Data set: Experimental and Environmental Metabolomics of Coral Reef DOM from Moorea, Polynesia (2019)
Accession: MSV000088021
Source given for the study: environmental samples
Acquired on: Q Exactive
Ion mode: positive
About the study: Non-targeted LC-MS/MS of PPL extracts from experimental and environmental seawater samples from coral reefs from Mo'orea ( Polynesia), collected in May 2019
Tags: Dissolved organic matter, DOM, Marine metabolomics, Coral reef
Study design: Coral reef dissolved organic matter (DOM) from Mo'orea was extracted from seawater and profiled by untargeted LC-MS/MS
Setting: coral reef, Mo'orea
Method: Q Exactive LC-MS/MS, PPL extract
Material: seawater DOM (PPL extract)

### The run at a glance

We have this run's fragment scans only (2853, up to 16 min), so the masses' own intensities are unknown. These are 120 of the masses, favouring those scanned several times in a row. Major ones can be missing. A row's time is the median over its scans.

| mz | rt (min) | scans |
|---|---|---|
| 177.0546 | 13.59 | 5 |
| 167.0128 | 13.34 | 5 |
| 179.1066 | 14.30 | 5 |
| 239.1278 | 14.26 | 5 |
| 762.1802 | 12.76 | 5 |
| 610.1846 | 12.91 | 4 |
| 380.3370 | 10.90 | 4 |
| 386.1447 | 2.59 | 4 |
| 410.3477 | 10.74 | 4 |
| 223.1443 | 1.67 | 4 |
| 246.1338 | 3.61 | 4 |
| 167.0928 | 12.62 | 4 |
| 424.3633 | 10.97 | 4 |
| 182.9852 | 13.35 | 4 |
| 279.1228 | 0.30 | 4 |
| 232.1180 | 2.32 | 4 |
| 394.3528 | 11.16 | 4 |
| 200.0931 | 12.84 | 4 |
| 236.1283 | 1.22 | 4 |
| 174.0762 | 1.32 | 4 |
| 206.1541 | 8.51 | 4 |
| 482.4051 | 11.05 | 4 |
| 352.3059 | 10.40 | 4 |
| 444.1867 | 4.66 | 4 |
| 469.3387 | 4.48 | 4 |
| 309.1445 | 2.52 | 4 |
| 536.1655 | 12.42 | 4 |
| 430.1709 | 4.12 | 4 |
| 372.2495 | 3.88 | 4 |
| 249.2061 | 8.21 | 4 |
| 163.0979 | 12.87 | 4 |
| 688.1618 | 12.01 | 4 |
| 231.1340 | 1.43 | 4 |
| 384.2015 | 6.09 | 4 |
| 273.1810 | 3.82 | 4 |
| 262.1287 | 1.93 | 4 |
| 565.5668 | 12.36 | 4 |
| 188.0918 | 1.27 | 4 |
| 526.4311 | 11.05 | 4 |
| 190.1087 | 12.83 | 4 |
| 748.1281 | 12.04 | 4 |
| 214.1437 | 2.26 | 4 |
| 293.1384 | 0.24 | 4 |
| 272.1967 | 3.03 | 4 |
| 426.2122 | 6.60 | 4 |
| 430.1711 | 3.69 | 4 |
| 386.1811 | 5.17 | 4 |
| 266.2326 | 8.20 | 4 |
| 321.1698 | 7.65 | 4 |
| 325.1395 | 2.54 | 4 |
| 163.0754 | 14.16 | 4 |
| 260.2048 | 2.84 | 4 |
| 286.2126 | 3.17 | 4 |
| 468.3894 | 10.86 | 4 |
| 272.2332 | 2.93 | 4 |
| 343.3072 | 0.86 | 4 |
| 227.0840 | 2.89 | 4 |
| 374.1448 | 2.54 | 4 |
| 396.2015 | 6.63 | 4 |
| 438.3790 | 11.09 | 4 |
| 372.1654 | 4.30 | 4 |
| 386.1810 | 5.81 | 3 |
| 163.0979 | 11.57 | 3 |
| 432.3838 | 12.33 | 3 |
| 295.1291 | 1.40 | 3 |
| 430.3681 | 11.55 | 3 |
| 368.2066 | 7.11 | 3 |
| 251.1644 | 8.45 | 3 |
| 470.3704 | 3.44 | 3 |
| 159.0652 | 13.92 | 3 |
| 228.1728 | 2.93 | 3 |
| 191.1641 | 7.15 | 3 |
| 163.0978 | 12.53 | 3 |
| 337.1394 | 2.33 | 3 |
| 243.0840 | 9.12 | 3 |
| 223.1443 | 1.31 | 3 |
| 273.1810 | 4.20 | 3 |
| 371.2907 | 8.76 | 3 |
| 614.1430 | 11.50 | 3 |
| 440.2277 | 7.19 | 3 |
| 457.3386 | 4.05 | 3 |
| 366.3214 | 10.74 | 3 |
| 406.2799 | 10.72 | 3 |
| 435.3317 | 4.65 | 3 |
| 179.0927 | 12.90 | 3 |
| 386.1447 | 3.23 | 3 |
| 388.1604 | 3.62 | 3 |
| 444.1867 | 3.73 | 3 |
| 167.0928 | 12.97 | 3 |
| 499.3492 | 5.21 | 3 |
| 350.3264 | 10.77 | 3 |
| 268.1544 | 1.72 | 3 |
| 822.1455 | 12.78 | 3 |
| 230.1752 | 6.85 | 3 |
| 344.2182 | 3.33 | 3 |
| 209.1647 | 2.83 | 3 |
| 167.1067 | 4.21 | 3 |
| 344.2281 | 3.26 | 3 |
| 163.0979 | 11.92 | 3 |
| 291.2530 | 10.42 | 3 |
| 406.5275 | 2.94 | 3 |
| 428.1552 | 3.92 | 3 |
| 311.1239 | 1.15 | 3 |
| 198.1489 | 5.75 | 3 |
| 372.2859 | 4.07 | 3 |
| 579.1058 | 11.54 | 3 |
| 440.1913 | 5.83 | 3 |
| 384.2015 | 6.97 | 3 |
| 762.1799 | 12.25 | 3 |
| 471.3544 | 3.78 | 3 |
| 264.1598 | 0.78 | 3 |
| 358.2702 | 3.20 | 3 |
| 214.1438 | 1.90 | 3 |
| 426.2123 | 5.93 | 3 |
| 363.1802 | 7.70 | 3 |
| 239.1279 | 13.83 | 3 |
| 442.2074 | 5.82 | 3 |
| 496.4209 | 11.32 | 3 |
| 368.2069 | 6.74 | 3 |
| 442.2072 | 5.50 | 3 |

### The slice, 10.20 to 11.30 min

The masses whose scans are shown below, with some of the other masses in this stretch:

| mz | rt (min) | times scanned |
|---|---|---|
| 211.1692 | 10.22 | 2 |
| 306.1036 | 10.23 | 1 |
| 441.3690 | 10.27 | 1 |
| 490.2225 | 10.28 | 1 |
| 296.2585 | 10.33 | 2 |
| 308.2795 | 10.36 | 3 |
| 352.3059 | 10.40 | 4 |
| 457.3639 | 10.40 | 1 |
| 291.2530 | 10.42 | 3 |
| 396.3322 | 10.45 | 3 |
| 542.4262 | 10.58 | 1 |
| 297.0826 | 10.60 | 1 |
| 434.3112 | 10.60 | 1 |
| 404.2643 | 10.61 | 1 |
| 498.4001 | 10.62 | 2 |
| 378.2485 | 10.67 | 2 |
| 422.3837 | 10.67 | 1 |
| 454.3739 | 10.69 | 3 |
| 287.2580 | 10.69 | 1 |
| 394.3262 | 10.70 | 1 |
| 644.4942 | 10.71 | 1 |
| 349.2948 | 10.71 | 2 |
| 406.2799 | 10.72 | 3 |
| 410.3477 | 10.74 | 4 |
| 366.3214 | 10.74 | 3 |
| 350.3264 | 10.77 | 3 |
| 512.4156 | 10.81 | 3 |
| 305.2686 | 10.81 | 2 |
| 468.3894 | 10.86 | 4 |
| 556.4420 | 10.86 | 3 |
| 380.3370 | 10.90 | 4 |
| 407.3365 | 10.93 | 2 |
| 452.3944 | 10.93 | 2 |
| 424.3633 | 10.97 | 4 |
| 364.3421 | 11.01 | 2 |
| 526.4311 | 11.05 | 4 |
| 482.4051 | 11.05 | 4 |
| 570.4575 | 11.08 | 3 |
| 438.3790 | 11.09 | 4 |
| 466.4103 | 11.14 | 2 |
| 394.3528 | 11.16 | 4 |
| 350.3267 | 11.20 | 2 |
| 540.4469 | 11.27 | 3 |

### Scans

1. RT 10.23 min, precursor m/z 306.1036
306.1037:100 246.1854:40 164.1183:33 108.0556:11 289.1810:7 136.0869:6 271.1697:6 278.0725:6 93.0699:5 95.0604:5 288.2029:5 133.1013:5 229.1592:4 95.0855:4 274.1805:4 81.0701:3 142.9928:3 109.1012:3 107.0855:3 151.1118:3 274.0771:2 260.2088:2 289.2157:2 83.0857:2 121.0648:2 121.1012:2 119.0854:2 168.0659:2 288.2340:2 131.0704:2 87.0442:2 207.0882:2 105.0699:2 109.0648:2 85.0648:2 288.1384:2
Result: Composition C11H21N3O3PS+; not identified further.
Peaks: 306.1037 = C11H21N3O3PS+ precursor; 278.0725 = C9H17N3O3PS+ loss of C2H4; 164.1183 = C9H14N3+ loss of C2H7O3PS; 142.9928 = C2H8O3PS+ loss of C9H13N3; 136.0869 = C7H10N3+ loss of C4H11O3PS; 133.1013 = C10H13+ loss of CH8N3O3PS; 121.1012 = C9H13+ loss of C2H8N3O3PS; 119.0854 = C9H11+ loss of C2H10N3O3PS; 109.1012 = C8H13+ loss of C3H8N3O3PS; 108.0556 = C5H6N3+ loss of C6H15O3PS; 107.0855 = C8H11+ loss of C3H10N3O3PS; 105.0699 = C8H9+; 95.0855 = C7H11+; 95.0604 = C5H7N2+; 93.0699 = C7H9+; 83.0857 = C6H11+; 81.0701 = C6H9+

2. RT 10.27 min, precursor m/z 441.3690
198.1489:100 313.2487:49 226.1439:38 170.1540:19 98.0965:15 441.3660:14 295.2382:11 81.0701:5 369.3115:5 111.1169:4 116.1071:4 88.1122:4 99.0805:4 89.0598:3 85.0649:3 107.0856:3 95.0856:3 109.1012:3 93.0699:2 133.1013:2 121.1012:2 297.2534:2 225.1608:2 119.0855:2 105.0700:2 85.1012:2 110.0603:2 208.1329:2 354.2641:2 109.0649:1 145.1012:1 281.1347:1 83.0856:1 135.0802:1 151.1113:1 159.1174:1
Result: Composition C25H49N2O4+; not identified further.
Peaks: 441.3660 = C25H49N2O4+ precursor; 369.3115 = C21H41N2O3+ loss of C4H8O; 313.2487 = C17H33N2O3+ loss of C8H16O; 295.2382 = C17H31N2O2+ loss of C8H18O2; 226.1439 = C12H20NO3+; 198.1489 = C11H20NO2+; 170.1540 = C10H20NO+; 116.1071 = C6H14NO+; 111.1169 = C8H15+; 98.0965 = C6H12N+; 81.0701 = C6H9+

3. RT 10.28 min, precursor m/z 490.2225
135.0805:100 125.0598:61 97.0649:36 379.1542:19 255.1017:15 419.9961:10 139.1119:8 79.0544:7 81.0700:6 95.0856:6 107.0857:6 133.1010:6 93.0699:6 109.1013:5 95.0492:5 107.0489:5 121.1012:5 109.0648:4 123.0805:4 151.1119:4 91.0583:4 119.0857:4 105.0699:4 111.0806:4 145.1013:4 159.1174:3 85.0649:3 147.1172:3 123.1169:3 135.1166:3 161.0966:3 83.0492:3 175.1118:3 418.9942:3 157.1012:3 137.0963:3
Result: Ion C29H32NO6+, likely [M+NH4]+ of C29H28O6; structure open.
Peaks: 379.1542 = C23H23O5+ loss of C6H9NO; 255.1017 = C16H15O3+; 151.1119 = C10H15O+; 139.1119 = C9H15O+; 135.0805 = C9H11O+; 133.1010 = C10H13+; 125.0598 = C7H9O2+; 123.0805 = C8H11O+; 121.1012 = C9H13+; 109.1013 = C8H13+; 109.0648 = C7H9O+; 107.0857 = C8H11+; 107.0489 = C7H7O+; 97.0649 = C6H9O+; 95.0856 = C7H11+; 95.0492 = C6H7O+; 93.0699 = C7H9+; 81.0700 = C6H9+; 79.0544 = C6H7+

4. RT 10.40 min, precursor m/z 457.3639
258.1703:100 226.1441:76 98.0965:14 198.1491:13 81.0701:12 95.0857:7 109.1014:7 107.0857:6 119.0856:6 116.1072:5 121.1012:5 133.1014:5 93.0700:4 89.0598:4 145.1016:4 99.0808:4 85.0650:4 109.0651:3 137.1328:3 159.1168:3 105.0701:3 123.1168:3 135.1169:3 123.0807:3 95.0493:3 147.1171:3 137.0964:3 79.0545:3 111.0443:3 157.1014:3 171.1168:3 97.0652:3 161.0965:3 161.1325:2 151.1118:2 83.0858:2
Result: Tentative formulas, best first: C25H49N2O5+, score 0.87. Assuming C25H49N2O5+: fragments: 258.1703 C13H24NO4+, 226.1441 C12H20NO3+, 198.1491 C11H20NO2+, 145.1016 C11H13+, 133.1014 C10H13+, 121.1012 C9H13+, 119.0856 C9H11+, 116.1072 C6H14NO+, 109.1014 C8H13+, 107.0857 C8H11+, 98.0965 C6H12N+, 95.0857 C7H11+, 93.0700 C7H9+, 81.0701 C6H9+. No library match.

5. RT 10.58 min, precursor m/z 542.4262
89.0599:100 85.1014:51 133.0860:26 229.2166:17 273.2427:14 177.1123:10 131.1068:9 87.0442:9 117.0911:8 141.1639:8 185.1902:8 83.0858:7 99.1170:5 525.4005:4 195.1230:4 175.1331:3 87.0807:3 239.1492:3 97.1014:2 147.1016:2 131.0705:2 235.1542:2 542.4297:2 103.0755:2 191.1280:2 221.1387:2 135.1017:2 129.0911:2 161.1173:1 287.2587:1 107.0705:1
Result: [M+NH4]+ of C27H56O9; a weak lead is CCCCCCCCCCCOCCOCCOCCOCCOCCOCCOCCOCCO or something close to it. Class: Organooxygen compounds.
Peaks: 542.4297 = C27H60NO9+ precursor; 525.4005 = C27H57O9+ loss of NH3; 273.2427 = C16H33O3+; 229.2166 = C14H29O2+; 185.1902 = C12H25O+; 177.1123 = C8H17O4+; 141.1639 = C10H21+; 133.0860 = C6H13O3+; 131.1068 = C7H15O2+; 117.0911 = C6H13O2+; 99.1170 = C7H15+; 89.0599 = C4H9O2+; 87.0442 = C4H7O2+; 85.1014 = C6H13+; 83.0858 = C6H11+

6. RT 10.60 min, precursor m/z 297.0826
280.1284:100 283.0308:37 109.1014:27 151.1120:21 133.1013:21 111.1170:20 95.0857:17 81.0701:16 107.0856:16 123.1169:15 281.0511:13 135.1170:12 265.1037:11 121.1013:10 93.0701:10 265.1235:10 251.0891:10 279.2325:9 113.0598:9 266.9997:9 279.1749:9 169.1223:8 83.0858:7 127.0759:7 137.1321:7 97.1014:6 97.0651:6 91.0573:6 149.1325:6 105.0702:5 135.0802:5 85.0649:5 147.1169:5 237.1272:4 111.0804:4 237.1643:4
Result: Low-mass fragments fit 135.0802 C9H11O+, 97.0651 C6H9O+, 95.0857 C7H11+, 93.0701 C7H9+, 85.0649 C5H9O+, 83.0858 C6H11+, 81.0701 C6H9+. Formula: undetermined. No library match.

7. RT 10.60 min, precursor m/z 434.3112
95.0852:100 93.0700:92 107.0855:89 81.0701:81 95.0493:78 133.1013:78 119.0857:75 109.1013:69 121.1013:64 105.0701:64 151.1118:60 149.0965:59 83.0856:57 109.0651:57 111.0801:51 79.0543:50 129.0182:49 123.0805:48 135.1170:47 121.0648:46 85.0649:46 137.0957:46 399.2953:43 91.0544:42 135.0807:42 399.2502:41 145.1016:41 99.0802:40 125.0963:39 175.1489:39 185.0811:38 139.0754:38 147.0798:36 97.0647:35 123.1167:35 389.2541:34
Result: Ion formula probably C22H44NO7+.
Peaks: 389.2541 = C20H37O7+ loss of C2H7N; 185.0811 = C9H13O4+; 175.1489 = C13H19+; 151.1118 = C10H15O+; 149.0965 = C10H13O+; 147.0798 = C10H11O+; 145.1016 = C11H13+; 139.0754 = C8H11O2+; 137.0957 = C9H13O+; 135.1170 = C10H15+; 135.0807 = C9H11O+; 133.1013 = C10H13+; 129.0182 = C5H5O4+; 125.0963 = C8H13O+; 123.1167 = C9H15+; 123.0805 = C8H11O+; 121.1013 = C9H13+; 121.0648 = C8H9O+; 119.0857 = C9H11+; 111.0801 = C7H11O+; 109.1013 = C8H13+; 109.0651 = C7H9O+; 107.0855 = C8H11+; 105.0701 = C8H9+; 99.0802 = C6H11O+; 97.0647 = C6H9O+; 95.0852 = C7H11+; 95.0493 = C6H7O+; 93.0700 = C7H9+; 91.0544 = C7H7+; 85.0649 = C5H9O+; 83.0856 = C6H11+; 81.0701 = C6H9+; 79.0543 = C6H7+

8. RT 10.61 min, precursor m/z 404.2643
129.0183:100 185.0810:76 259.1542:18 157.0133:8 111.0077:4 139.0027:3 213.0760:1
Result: Ion C20H38NO7+, likely [M+NH4]+ of C20H34O7; structure open.
Peaks: 259.1542 = C13H23O5+ loss of C7H15NO2; 185.0810 = C9H13O4+; 157.0133 = C6H5O5+; 129.0183 = C5H5O4+; 111.0077 = C5H3O3+

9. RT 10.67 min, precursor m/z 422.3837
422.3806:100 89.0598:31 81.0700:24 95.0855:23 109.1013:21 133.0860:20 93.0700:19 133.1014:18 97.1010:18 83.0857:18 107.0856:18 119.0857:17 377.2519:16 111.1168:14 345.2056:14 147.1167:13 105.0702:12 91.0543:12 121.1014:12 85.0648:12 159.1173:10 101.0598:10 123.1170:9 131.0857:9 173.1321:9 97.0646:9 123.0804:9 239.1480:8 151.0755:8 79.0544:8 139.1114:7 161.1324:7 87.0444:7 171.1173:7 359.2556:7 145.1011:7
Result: Low-mass fragments fit 173.1321 C13H17+, 171.1173 C13H15+, 161.1324 C12H17+, 159.1173 C12H15+, 151.0755 C9H11O2+, 147.1167 C11H15+, 145.1011 C11H13+, 139.1114 C9H15O+, 133.1014 C10H13+, 133.0860 C6H13O3+, 131.0857 C10H11+, 123.1170 C9H15+, 123.0804 C8H11O+, 121.1014 C9H13+, 119.0857 C9H11+, 111.1168 C8H15+, 109.1013 C8H13+, 107.0856 C8H11+, 105.0702 C8H9+, 101.0598 C5H9O2+, 97.1010 C7H13+, 97.0646 C6H9O+, 95.0855 C7H11+, 93.0700 C7H9+, 91.0543 C7H7+, 89.0598 C4H9O2+, 87.0444 C4H7O2+, 85.0648 C5H9O+, 83.0857 C6H11+, 81.0700 C6H9+, 79.0544 C6H7+. Possible markers: 133.0860 (polyethylene glycol unit), 91.0543 (benzyl or tropylium), 89.0598 (polyethylene glycol unit). Formula: undetermined. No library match.

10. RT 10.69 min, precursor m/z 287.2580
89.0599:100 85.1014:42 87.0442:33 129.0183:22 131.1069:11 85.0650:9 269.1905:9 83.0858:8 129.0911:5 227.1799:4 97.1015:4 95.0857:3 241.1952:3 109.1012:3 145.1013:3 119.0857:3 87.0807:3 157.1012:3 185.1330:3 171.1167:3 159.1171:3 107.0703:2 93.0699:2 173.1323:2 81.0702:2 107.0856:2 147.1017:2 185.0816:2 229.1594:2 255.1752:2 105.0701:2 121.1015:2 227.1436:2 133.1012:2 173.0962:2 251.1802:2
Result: Ion C17H35O3+, likely [M+H]+ of C17H34O3; structure open.
Possible structures for C17H34O3 [M+H]+ (probability): 1-[2-(2-prop-2-enoxyethoxy)ethoxy]decane, C=CCOCCOCCOCCCCCCCCCC, p=0.44; not listed, p=0.56
Peaks: 131.1069 = C7H15O2+ loss of C10H20O; 129.0911 = C7H13O2+ loss of C10H22O; 87.0442 = C4H7O2+; 85.1014 = C6H13+; 85.0650 = C5H9O+; 83.0858 = C6H11+

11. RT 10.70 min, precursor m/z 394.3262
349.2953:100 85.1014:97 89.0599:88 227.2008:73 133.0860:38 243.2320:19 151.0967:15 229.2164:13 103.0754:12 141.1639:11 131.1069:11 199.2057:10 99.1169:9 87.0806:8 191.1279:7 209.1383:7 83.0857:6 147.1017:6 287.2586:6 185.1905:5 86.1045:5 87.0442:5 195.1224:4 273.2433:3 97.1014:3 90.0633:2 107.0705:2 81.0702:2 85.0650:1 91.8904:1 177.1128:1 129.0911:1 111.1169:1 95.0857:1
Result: Low-mass fragments fit 151.0967 C6H15O4+, 147.1017 C7H15O3+, 141.1639 C10H21+, 133.0860 C6H13O3+, 131.1069 C7H15O2+, 103.0754 C5H11O2+, 99.1169 C7H15+, 89.0599 C4H9O2+, 87.0806 C5H11O+, 85.1014 C6H13+, 83.0857 C6H11+. Possible markers: 133.0860 (polyethylene glycol unit), 89.0599 (polyethylene glycol unit). Formula: undetermined. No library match.

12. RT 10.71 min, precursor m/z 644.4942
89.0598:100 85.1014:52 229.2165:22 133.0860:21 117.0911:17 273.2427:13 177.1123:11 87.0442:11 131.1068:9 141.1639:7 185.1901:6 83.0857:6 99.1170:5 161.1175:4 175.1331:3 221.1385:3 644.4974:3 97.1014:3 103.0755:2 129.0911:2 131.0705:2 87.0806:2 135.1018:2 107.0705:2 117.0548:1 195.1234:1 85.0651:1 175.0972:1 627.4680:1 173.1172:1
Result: [M+NH4]+ of C32H66O11; a weak lead is CCCCCCCCCCCCOCCOCCOCCOCCOCCOCCOCCOCCOCCOCCO or something close to it.
Peaks: 644.4974 = C32H70NO11+ precursor; 273.2427 = C16H33O3+; 229.2165 = C14H29O2+; 185.1901 = C12H25O+; 177.1123 = C8H17O4+; 141.1639 = C10H21+; 133.0860 = C6H13O3+; 131.1068 = C7H15O2+; 117.0911 = C6H13O2+; 99.1170 = C7H15+; 89.0598 = C4H9O2+; 87.0442 = C4H7O2+; 85.1014 = C6H13+; 83.0857 = C6H11+

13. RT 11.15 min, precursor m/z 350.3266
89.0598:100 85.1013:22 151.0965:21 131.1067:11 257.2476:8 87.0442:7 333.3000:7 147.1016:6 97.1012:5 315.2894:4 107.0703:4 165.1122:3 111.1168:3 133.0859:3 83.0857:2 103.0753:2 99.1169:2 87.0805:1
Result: Ion C19H44NO4+, likely [M+NH4]+ of C19H40O4; structure open. Class: Organooxygen compounds.
Possible structures for C19H40O4 [M+NH4]+ (probability): 2-[2-(2-tridecoxyethoxy)ethoxy]ethanol, CCCCCCCCCCCCCOCCOCCOCCO, p=0.46; 2-[2-[2-(11-methyldodecoxy)ethoxy]ethoxy]ethanol, CC(C)CCCCCCCCCCOCCOCCOCCO, p=0.05; CCCCCCCCCCCCOCCCOCCOCCO (in silico), p=0.03; not listed, p=0.46
Peaks: 333.3000 = C19H41O4+ loss of NH3; 257.2476 = C16H33O2+; 151.0965 = C6H15O4+ loss of C13H29N; 147.1016 = C7H15O3+; 131.1067 = C7H15O2+; 97.1012 = C7H13+; 87.0442 = C4H7O2+; 85.1013 = C6H13+

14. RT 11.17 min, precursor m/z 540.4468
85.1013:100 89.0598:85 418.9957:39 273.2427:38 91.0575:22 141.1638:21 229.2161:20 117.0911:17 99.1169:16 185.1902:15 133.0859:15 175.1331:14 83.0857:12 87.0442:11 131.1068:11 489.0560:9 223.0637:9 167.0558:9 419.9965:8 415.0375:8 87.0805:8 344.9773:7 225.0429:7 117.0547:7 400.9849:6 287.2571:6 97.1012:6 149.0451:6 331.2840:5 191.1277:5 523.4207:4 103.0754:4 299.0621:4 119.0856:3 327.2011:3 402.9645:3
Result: Ion C28H62NO8+, likely [M+NH4]+ of C28H58O8; structure open.
Peaks: 523.4207 = C28H59O8+ loss of NH3; 273.2427 = C16H33O3+; 229.2161 = C14H29O2+; 191.1277 = C9H19O4+; 185.1902 = C12H25O+; 175.1331 = C9H19O3+; 167.0558 = C5H11O6+; 149.0451 = C5H9O5+; 141.1638 = C10H21+; 131.1068 = C7H15O2+; 117.0911 = C6H13O2+; 117.0547 = C5H9O3+; 103.0754 = C5H11O2+; 99.1169 = C7H15+; 97.1012 = C7H13+; 87.0805 = C5H11O+; 87.0442 = C4H7O2+; 85.1013 = C6H13+; 83.0857 = C6H11+

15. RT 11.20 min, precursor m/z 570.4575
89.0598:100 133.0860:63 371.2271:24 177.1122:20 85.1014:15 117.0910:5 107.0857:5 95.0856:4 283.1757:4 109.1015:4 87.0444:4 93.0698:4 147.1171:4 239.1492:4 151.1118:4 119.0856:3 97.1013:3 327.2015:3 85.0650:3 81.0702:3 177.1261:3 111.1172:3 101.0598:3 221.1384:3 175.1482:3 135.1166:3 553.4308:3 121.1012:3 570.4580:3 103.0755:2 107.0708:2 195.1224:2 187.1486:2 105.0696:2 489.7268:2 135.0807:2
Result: Ion C29H64NO9+, likely [M+NH4]+ of C29H60O9; structure open.
Peaks: 570.4580 = C29H64NO9+ precursor; 371.2271 = C16H35O9+ loss of C13H29N; 283.1757 = C12H27O7+; 177.1122 = C8H17O4+; 133.0860 = C6H13O3+; 117.0910 = C6H13O2+; 109.1015 = C8H13+; 107.0857 = C8H11+; 95.0856 = C7H11+; 93.0698 = C7H9+; 89.0598 = C4H9O2+; 87.0444 = C4H7O2+; 85.1014 = C6H13+

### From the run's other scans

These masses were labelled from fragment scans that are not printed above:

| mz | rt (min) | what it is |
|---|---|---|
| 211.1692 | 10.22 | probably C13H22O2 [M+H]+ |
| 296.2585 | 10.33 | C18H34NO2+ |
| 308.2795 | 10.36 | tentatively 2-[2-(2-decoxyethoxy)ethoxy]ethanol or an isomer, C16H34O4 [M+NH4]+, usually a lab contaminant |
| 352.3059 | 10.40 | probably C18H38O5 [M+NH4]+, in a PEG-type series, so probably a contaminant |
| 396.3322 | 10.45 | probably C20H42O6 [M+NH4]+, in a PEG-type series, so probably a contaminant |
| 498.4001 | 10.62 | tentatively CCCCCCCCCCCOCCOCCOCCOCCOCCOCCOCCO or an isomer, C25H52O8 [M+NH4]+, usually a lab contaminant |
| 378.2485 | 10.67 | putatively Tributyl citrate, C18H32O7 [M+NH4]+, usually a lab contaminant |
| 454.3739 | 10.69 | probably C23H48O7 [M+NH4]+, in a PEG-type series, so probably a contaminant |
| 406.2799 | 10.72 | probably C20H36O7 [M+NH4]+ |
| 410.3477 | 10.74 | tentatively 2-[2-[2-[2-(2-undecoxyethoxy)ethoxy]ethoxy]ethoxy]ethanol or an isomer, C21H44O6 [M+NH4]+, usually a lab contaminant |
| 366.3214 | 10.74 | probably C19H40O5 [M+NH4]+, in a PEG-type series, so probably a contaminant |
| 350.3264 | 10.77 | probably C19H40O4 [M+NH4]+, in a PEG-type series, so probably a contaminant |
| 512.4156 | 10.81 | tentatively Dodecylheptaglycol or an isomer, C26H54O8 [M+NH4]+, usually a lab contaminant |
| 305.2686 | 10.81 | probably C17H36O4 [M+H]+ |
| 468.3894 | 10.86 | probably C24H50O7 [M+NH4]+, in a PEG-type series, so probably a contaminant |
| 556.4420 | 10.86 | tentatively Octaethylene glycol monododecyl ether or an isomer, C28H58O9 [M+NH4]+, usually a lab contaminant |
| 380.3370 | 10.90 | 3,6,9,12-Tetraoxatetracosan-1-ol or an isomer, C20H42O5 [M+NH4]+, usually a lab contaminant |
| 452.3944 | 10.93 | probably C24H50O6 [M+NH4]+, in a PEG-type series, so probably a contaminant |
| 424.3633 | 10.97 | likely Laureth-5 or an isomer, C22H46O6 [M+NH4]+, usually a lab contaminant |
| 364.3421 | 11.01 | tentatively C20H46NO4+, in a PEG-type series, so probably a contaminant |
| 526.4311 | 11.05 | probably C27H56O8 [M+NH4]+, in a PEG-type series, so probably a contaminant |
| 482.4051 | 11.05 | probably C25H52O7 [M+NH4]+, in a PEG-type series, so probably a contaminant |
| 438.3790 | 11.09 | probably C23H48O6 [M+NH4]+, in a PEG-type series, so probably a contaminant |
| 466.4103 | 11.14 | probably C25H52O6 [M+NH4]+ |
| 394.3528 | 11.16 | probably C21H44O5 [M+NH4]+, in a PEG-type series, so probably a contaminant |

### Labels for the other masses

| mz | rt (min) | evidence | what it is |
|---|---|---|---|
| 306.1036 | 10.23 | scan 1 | C11H21N3O3PS+ |
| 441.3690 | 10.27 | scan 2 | C25H49N2O4+ |
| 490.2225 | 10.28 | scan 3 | probably C29H28O6 [M+NH4]+ |
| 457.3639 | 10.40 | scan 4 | unknown |
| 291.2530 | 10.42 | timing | probably [M+H]+ of the molecule that gives 308.2795 (tentatively 2-[2-(2-decoxyethoxy)ethoxy]ethanol or an isomer), usually a lab contaminant |
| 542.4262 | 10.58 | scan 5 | tentatively CCCCCCCCCCCOCCOCCOCCOCCOCCOCCOCCOCCO or an isomer, C27H56O9 [M+NH4]+, usually a lab contaminant |
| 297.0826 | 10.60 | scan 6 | unknown |
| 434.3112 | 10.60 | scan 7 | tentatively C22H44NO7+ |
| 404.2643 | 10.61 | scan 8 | probably C20H34O7 [M+NH4]+ |
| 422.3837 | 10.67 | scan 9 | unknown |
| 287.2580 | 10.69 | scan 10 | probably C17H34O3 [M+H]+ |
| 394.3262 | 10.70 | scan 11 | unknown |
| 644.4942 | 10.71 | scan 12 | tentatively CCCCCCCCCCCCOCCOCCOCCOCCOCCOCCOCCOCCOCCOCCO or an isomer, C32H66O11 [M+NH4]+, usually a lab contaminant |
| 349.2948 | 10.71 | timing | probably [M+H]+ of the molecule that gives 366.3214 (C19H40O5), in a PEG-type series, so probably a contaminant |
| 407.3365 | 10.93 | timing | probably [M+H]+ of the molecule that gives 424.3633 (likely Laureth-5 or an isomer), usually a lab contaminant |
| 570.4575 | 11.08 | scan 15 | probably C29H60O9 [M+NH4]+, in a PEG-type series, so probably a contaminant |
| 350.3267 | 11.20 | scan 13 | probably C19H40O4 [M+NH4]+, in a PEG-type series, so probably a contaminant |
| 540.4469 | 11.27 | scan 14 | probably C28H58O8 [M+NH4]+, in a PEG-type series, so probably a contaminant |

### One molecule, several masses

- At 10.36 min, 2 masses probably come from one molecule, tentatively 2-[2-(2-decoxyethoxy)ethoxy]ethanol or an isomer (C16H34O4), usually a lab contaminant: 308.2795 [M+NH4]+ and 291.2530 [M+H]+.
- At 10.74 min, 2 masses probably come from one molecule, C19H40O5, in a PEG-type series, so probably a contaminant: 366.3214 [M+NH4]+ and 349.2948 [M+H]+.
- At 10.97 min, 2 masses probably come from one molecule, likely Laureth-5 or an isomer (C22H46O6), usually a lab contaminant: 424.3633 [M+NH4]+ and 407.3365 [M+H]+.